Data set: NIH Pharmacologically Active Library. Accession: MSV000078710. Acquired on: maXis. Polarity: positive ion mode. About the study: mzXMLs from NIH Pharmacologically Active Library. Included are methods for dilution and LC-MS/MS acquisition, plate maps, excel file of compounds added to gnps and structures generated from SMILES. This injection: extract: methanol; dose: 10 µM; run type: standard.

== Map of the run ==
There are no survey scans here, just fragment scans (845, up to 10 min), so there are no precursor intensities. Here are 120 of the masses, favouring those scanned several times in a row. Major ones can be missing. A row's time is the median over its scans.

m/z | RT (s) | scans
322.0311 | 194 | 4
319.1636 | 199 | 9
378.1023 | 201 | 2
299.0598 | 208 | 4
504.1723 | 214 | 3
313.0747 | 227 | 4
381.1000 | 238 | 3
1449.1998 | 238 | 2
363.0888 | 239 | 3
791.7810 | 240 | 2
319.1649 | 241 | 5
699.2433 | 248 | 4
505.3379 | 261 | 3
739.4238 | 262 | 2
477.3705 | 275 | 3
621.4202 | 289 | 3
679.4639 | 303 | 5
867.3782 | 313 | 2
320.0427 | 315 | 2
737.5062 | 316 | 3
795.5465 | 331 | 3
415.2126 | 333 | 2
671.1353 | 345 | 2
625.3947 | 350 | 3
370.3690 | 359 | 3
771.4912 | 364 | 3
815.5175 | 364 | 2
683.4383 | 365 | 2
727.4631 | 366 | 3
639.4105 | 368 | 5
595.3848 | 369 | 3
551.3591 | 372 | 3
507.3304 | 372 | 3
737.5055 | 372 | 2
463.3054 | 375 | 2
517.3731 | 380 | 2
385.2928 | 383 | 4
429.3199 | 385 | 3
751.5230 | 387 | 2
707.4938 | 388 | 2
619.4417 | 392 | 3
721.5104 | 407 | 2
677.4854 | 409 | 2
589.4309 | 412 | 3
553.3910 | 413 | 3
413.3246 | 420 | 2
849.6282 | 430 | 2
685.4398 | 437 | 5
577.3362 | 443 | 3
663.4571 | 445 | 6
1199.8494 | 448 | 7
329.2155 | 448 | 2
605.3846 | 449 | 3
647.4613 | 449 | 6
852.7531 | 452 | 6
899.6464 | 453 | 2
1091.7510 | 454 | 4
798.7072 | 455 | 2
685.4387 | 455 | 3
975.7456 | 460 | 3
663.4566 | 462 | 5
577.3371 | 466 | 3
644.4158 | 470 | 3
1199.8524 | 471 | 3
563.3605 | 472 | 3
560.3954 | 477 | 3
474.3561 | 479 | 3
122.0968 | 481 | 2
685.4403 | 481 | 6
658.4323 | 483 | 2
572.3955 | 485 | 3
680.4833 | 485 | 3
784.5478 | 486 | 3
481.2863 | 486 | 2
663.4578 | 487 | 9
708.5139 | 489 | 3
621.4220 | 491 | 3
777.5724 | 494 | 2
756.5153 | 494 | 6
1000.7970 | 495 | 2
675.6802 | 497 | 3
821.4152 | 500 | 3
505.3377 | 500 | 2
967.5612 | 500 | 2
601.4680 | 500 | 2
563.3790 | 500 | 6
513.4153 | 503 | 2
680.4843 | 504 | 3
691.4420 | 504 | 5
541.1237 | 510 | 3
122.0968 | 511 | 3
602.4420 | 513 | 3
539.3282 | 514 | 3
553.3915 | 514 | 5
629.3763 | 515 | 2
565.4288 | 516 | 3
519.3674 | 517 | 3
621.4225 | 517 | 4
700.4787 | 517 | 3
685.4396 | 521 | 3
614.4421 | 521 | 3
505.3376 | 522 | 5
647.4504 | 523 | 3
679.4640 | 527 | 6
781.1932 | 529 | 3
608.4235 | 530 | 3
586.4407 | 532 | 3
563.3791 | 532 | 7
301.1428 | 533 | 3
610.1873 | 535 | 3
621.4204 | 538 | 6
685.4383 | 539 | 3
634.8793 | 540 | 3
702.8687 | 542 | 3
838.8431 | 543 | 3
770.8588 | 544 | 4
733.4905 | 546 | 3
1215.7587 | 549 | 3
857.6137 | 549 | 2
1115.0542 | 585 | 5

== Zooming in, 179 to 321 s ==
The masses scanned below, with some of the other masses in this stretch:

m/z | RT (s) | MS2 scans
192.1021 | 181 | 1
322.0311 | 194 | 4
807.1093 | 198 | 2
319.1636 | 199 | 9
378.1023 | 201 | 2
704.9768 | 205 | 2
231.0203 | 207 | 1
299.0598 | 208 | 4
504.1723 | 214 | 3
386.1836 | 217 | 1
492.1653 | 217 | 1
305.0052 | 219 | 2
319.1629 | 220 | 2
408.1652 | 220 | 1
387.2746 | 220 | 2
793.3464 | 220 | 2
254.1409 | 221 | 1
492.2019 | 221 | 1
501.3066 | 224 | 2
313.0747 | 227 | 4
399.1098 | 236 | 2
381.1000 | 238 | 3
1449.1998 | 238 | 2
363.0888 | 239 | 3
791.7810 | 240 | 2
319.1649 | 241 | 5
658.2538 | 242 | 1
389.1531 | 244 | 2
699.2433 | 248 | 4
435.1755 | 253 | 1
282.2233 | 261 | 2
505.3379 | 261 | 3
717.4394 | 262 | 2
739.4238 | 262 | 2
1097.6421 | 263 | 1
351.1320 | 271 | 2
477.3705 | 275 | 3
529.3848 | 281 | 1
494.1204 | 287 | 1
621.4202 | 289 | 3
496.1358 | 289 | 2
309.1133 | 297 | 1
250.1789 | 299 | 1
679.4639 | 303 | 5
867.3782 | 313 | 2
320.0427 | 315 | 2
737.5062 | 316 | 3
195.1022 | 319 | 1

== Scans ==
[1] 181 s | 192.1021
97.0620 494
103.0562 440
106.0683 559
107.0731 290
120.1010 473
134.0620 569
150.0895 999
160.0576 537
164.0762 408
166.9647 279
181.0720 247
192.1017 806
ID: The ion is C11H14NO2+. This scan alone may not settle the call. Much of the strong signal is not assigned to this ion.

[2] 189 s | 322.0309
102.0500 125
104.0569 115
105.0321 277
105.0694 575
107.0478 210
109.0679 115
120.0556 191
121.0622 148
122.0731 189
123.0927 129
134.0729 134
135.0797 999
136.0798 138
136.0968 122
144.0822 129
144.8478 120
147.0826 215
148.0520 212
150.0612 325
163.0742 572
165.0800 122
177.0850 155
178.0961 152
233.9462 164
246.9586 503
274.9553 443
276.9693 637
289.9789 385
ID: The ion is C12H13BrN5O+.
Peaks: m/z 276.9693 C10H6BrN4O+ (loss of C2H7N) | m/z 246.9586 C9H4BrN4+ (loss of C3H9NO) | m/z 178.0961 C9H12N3O+ | m/z 148.0520 C7H6N3O+ | m/z 144.0822 C10H10N+ | m/z 135.0797 C9H11O+ | m/z 123.0927 C7H11N2+ | m/z 120.0556 C6H6N3+ | m/z 107.0478 C7H7O+ | m/z 105.0694 C8H9+ | m/z 105.0321 C7H5O+

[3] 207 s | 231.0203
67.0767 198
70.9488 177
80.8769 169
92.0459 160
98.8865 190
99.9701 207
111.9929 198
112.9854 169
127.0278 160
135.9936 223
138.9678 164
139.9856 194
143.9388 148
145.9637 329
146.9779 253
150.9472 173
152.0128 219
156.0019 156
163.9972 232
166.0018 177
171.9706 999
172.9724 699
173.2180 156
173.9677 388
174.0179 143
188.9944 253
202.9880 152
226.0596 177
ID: [M+H]+ of C8H8Cl2N4; best candidate, uncertain: guanabenz, N=C(N)NN=Cc1c(Cl)cccc1Cl. Much of the strong signal is not assigned to this ion.

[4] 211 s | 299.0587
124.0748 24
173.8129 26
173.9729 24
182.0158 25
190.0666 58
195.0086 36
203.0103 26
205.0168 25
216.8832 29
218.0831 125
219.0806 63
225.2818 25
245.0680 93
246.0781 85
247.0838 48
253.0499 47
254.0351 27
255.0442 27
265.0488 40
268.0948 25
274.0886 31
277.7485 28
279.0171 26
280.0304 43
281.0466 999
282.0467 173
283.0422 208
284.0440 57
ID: Best ion formula, uncertain: C16H12ClN2O2+.
Peaks: m/z 281.0466 C16H10ClN2O+ (loss of H2O) | m/z 253.0499 C15H10ClN2+ (loss of CH2O2) | m/z 247.0838 C16H11N2O+ (loss of HClO) | m/z 245.0680 C16H9N2O+ | m/z 219.0806 C16H11O+ (loss of HClN2O) | m/z 190.0666 C14H8N+
Candidates for C16H11ClN2O2 [M+H]+, with the chance of each: 2-[(7-chloroquinolin-4-yl)amino]benzoic acid, O=C(O)c1ccccc1Nc1ccnc2cc(Cl)ccc12, p=0.38 | other, p=0.62

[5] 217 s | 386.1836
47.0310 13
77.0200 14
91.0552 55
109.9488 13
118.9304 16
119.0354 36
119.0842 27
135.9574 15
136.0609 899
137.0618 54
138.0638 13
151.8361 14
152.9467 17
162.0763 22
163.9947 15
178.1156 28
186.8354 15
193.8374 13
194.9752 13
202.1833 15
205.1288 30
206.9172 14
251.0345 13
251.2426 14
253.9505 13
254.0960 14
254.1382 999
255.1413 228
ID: [M+H]+ of C19H23N5O4; a weak lead is R-PIA, CC(Cc1ccccc1)Nc1ncnc2c1ncn2C1OC(CO)C(O)C1O or something close to it.
Peaks: m/z 91.0552 C7H7+

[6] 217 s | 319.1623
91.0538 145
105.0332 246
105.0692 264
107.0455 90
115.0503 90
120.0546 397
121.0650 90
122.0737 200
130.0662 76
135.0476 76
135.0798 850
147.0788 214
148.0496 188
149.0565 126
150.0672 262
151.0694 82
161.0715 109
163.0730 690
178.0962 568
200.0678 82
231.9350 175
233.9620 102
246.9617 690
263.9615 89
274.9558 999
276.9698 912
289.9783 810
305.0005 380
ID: Best ion formula, uncertain: C15H22F3N2O2+. This scan alone may not settle the call. Much of the strong signal is not assigned to this ion.

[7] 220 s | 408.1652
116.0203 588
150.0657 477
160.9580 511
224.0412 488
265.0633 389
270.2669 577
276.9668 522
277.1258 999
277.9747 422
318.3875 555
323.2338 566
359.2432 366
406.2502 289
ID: Comes out with scan 5, and the two masses fit one molecule, C19H23N5O4, as [M+H]+ there and [M+Na]+ here. That would make the ion C19H23N5NaO4+.

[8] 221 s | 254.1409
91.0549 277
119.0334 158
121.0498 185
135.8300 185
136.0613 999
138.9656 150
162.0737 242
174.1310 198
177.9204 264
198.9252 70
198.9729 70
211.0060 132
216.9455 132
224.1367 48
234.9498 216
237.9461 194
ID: Best ion formula, uncertain: C14H16N5+. May be an in-source fragment. Much of the strong signal is not assigned to this ion.

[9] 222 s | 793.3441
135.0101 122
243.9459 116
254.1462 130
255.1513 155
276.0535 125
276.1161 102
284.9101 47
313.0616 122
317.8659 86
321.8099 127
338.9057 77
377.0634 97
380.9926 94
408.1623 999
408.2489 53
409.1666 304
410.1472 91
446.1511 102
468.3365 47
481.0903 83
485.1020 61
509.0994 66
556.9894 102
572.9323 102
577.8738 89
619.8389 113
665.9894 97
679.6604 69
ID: Elutes with scan 5, and the two masses fit one molecule, C19H23N5O4, as [M+H]+ there and [2M+Na]+ here. That would make the ion C38H46N10NaO8+.

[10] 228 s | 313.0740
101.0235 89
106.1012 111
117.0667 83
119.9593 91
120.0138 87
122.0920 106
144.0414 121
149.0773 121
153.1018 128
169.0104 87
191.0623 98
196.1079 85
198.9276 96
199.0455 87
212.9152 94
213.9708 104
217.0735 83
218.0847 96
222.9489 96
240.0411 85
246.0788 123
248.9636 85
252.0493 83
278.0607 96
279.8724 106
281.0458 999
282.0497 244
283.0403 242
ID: Best ion formula, uncertain: C17H14ClN2O2+.
Peaks: m/z 281.0458 C16H10ClN2O+ (loss of CH4O) | m/z 217.0735 C15H9N2+ (loss of C2H5ClO2)

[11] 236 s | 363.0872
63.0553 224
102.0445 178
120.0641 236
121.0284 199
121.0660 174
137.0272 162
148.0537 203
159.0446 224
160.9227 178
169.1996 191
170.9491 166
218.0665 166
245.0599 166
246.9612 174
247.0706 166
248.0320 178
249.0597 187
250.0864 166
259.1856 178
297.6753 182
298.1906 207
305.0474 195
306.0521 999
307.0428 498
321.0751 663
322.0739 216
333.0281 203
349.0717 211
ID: [M+H-2H2O]+ of C21H18O8; a weak lead is Daunomycinone, COc1cccc2c1C(=O)c1c(O)c3c(c(O)c1C2=O)CC(O)(C(C)=O)CC3O or something close to it. Much of the strong signal is not assigned to this ion.

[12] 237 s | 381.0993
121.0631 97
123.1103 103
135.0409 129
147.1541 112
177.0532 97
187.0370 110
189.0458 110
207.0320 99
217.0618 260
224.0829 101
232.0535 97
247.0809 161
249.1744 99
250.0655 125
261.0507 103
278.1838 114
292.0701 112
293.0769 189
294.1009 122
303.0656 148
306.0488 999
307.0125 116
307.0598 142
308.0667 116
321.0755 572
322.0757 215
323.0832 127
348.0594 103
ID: Comes out with scan 11, and the two masses fit one molecule, C21H18O8, as [M+H-2H2O]+ there and [M+H-H2O]+ here. The ion is then C21H17O7+.
Peaks: m/z 321.0755 C19H13O5+ (loss of C2H4O2) | m/z 307.0598 C18H11O5+ (loss of C3H6O2) | m/z 303.0656 C19H11O4+ (loss of C2H6O3) | m/z 293.0769 C18H13O4+ (loss of C3H4O3) | m/z 217.0618 C16H9O+ | m/z 187.0370 C11H7O3+ | m/z 177.0532 C10H9O3+ | m/z 121.0631 C8H9O+
Candidates, with the chance of each: COc1cccc2c1C(=O)c1c(O)c3c(c(O)c1C2=O)CC(O)(C(O)CO)CC3O as [M+H-2H2O]+, p=0.10 | Daunomycinone, COc1cccc2c1C(=O)c1c(O)c3c(c(O)c1C2=O)CC(O)(C(C)=O)CC3O as [M+H-H2O]+, p=0.06 | other, p=0.84

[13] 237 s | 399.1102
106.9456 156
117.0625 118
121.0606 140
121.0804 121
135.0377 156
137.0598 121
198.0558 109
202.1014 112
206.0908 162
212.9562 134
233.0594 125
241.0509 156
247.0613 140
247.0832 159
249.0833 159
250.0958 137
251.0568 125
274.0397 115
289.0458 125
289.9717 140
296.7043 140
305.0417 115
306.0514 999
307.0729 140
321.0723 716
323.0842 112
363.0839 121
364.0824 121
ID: [M+H]+ of C21H18O8; a weak lead is Daunomycinone, COc1cccc2c1C(=O)c1c(O)c3c(c(O)c1C2=O)CC(O)(C(C)=O)CC3O or something close to it.
Peaks: m/z 363.0839 C21H15O6+ (loss of 2 H2O) | m/z 321.0723 C19H13O5+ (loss of C2H6O3) | m/z 251.0568 C12H11O6+ | m/z 247.0613 C13H11O5+ | m/z 241.0509 C14H9O4+ | m/z 233.0594 C16H9O2+ | m/z 137.0598 C8H9O2+
Candidates for C21H18O8 [M+H]+, with the chance of each: Daunomycinone, COc1cccc2c1C(=O)c1c(O)c3c(c(O)c1C2=O)CC(O)(C(C)=O)CC3O, p=0.43 | other, p=0.57

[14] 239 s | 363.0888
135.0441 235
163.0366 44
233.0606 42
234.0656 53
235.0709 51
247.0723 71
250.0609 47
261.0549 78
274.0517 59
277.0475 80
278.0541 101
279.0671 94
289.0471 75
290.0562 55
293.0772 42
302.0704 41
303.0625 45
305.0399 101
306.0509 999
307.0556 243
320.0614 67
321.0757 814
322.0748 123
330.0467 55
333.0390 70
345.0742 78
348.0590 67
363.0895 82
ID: Best ion formula, uncertain: C21H15O6+.
Peaks: m/z 363.0895 precursor | m/z 345.0742 C21H13O5+ (loss of H2O) | m/z 321.0757 C19H13O5+ (loss of C2H2O) | m/z 303.0625 C19H11O4+ (loss of C2H4O2) | m/z 293.0772 C18H13O4+ (loss of C3H2O2) | m/z 279.0671 C17H11O4+ (loss of C4H4O2) | m/z 277.0475 C17H9O4+ (loss of C4H6O2) | m/z 261.0549 C17H9O3+ | m/z 247.0723 C17H11O2+ | m/z 233.0606 C16H9O2+ | m/z 163.0366 C9H7O3+ | m/z 135.0441 C8H7O2+

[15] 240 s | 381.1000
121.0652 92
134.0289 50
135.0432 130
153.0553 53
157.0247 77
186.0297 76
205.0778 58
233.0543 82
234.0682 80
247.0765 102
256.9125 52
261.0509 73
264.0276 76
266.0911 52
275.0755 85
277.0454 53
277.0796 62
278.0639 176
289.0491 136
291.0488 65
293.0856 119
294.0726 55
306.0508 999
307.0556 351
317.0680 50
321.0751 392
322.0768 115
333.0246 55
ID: Appears at about the same time as scan 11, and together they fit one molecule, C21H18O8, as [M+H-2H2O]+ there and [M+H-H2O]+ here. So this ion is probably C21H17O7+.
Peaks: m/z 321.0751 C19H13O5+ (loss of C2H4O2) | m/z 317.0680 C16H13O7+ (loss of C5H4) | m/z 291.0488 C14H11O7+ (loss of C7H6) | m/z 261.0509 C17H9O3+ | m/z 247.0765 C17H11O2+ | m/z 153.0553 C8H9O3+ | m/z 135.0432 C8H7O2+ | m/z 121.0652 C8H9O+
Candidates, with the chance of each: COc1cccc2c1C(=O)c1c(O)c3c(c(O)c1C2=O)CC(O)(C(O)CO)CC3O as [M+H-2H2O]+, p=0.14 | Daunomycinone, COc1cccc2c1C(=O)c1c(O)c3c(c(O)c1C2=O)CC(O)(C(C)=O)CC3O as [M+H-H2O]+, p=0.08 | other, p=0.78

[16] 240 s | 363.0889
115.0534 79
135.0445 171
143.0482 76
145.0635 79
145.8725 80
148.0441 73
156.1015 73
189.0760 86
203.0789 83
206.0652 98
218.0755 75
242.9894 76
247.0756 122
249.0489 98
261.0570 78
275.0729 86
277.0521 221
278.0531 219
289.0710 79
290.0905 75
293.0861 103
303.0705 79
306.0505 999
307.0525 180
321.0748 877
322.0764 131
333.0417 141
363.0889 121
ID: Best ion formula, uncertain: C21H15O6+.
Peaks: m/z 363.0889 precursor | m/z 321.0748 C19H13O5+ (loss of C2H2O) | m/z 247.0756 C17H11O2+ | m/z 145.0635 C10H9O+ | m/z 143.0482 C10H7O+ | m/z 135.0445 C8H7O2+ | m/z 115.0534 C9H7+
Candidates, with the chance of each: Daunomycinone, COc1cccc2c1C(=O)c1c(O)c3c(c(O)c1C2=O)CC(O)(C(C)=O)CC3O as [M+H-2H2O]+, p=0.20 | 8-acetyl-6,11-dihydroxy-1-methoxytetracene-5,12-dione, COc1cccc2c1C(=O)c1c(c(O)c3cc(C(C)=O)ccc3c1O)C2=O as [M+H]+, p=0.04 | other, p=0.76

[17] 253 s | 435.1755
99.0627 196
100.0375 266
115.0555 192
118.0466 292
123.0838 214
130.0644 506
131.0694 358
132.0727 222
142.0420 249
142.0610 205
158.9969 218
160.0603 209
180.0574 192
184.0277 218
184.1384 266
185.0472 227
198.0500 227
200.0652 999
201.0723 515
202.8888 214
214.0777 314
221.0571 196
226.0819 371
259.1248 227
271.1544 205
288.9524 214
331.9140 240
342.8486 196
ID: [M+H]+ of C19H25F3N2O6; best candidate, uncertain: COCCCCC(=NOCCNC(CC(=O)O)C(=O)O)c1ccc(C(F)(F)F)cc1.
Peaks: m/z 226.0819 C12H11F3N+ | m/z 160.0603 C6H10NO4+ | m/z 131.0694 C6H11O3+ | m/z 118.0466 C5H6F2N+
Candidates for C19H25F3N2O6 [M+H]+, with the chance of each: COCCCCC(=NOCCNC(CC(=O)O)C(=O)O)c1ccc(C(F)(F)F)cc1, p=0.68 | other, p=0.32

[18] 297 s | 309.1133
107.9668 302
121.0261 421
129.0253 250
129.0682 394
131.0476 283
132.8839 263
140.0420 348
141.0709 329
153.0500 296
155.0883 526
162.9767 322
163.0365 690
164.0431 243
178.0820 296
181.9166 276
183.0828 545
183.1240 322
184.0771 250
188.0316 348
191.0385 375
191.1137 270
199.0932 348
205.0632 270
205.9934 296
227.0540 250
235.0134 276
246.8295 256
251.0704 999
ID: Best ion formula, uncertain: C19H17O4+. Much of the strong signal is not assigned to this ion.

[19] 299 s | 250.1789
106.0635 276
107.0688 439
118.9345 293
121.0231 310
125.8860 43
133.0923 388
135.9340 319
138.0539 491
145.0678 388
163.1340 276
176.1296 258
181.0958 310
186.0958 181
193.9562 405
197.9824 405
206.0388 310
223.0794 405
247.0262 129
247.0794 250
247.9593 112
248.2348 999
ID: Best ion formula, uncertain: C15H24NO2+. This scan alone may not settle the call. Much of the strong signal is not assigned to this ion.

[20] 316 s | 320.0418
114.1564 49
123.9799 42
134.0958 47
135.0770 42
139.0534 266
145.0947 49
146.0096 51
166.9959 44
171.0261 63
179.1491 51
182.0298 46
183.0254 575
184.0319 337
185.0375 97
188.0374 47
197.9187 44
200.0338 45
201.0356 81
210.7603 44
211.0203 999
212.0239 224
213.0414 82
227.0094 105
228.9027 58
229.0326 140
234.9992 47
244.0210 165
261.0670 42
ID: Best ion formula, uncertain: C15H14NO3S2+.
Peaks: m/z 211.0203 C13H7OS+ | m/z 201.0356 C12H9OS+ | m/z 200.0338 C11H6NO3+ | m/z 188.0374 C7H10NO3S+ | m/z 183.0254 C12H7S+ | m/z 171.0261 C11H7S+ | m/z 146.0096 C5H8NS2+ | m/z 139.0534 C11H7+

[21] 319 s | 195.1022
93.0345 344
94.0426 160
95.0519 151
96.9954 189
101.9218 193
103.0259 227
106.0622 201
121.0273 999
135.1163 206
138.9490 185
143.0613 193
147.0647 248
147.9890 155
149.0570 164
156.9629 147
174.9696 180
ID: Best ion formula, uncertain: C11H15O3+. Much of the strong signal is not assigned to this ion.

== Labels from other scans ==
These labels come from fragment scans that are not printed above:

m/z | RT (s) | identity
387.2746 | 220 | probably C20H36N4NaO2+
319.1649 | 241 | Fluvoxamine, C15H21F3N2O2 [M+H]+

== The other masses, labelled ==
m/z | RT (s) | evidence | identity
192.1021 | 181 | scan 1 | probably C11H14NO2+ (the spectrum may be mixed)
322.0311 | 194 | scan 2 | C12H13BrN5O+
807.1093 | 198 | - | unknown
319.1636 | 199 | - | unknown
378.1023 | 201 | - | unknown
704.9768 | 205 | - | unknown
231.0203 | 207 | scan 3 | tentatively guanabenz, C8H8Cl2N4 [M+H]+ (the spectrum may be mixed)
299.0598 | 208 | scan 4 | tentatively C16H12ClN2O2+
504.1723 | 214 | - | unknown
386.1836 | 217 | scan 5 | tentatively R-PIA or an isomer, C19H23N5O4 [M+H]+
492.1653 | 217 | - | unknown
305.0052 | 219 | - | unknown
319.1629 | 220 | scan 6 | tentatively C15H22F3N2O2+ (the spectrum may be mixed)
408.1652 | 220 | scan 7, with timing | probably [M+Na]+ of the molecule that gives 386.1836 (tentatively R-PIA or an isomer)
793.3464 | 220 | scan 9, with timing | probably [2M+Na]+ of the molecule that gives 386.1836 (tentatively R-PIA or an isomer)
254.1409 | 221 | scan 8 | tentatively C14H16N5+ (the spectrum may be mixed)
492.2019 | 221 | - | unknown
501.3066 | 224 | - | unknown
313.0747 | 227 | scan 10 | tentatively C17H14ClN2O2+
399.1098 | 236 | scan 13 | tentatively Daunomycinone or an isomer, C21H18O8 [M+H]+
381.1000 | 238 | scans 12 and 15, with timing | probably [M+H-H2O]+ of the molecule that gives 399.1098 (tentatively Daunomycinone or an isomer)
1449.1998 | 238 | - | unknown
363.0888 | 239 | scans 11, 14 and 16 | tentatively Daunomycinone or an isomer, C21H18O8 [M+H-2H2O]+ (the spectrum may be mixed)
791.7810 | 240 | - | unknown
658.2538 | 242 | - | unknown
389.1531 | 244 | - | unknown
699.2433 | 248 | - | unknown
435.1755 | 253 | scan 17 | tentatively COCCCCC(=NOCCNC(CC(=O)O)C(=O)O)c1ccc(C(F)(F)F)cc1, C19H25F3N2O6 [M+H]+
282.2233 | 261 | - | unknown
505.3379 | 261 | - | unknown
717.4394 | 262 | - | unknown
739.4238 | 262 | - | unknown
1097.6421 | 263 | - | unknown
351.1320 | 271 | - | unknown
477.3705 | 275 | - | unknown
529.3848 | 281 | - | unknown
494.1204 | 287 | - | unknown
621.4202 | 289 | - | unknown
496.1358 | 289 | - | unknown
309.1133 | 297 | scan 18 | tentatively C19H17O4+ (the spectrum may be mixed)
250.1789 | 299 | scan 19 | tentatively C15H24NO2+ (the spectrum may be mixed)
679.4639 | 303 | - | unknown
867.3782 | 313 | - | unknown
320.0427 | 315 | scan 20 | tentatively C15H14NO3S2+
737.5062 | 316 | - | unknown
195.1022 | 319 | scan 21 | tentatively C11H15O3+ (the spectrum may be mixed)

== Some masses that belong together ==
- At 217 s, 3 masses probably come from one molecule, tentatively R-PIA or an isomer (C19H23N5O4): 386.1836 [M+H]+, 408.1652 [M+Na]+ and 793.3464 [2M+Na]+.
- At 236 s, 2 masses probably come from one molecule, tentatively Daunomycinone or an isomer (C21H18O8): 399.1098 [M+H]+ and 381.1000 [M+H-H2O]+.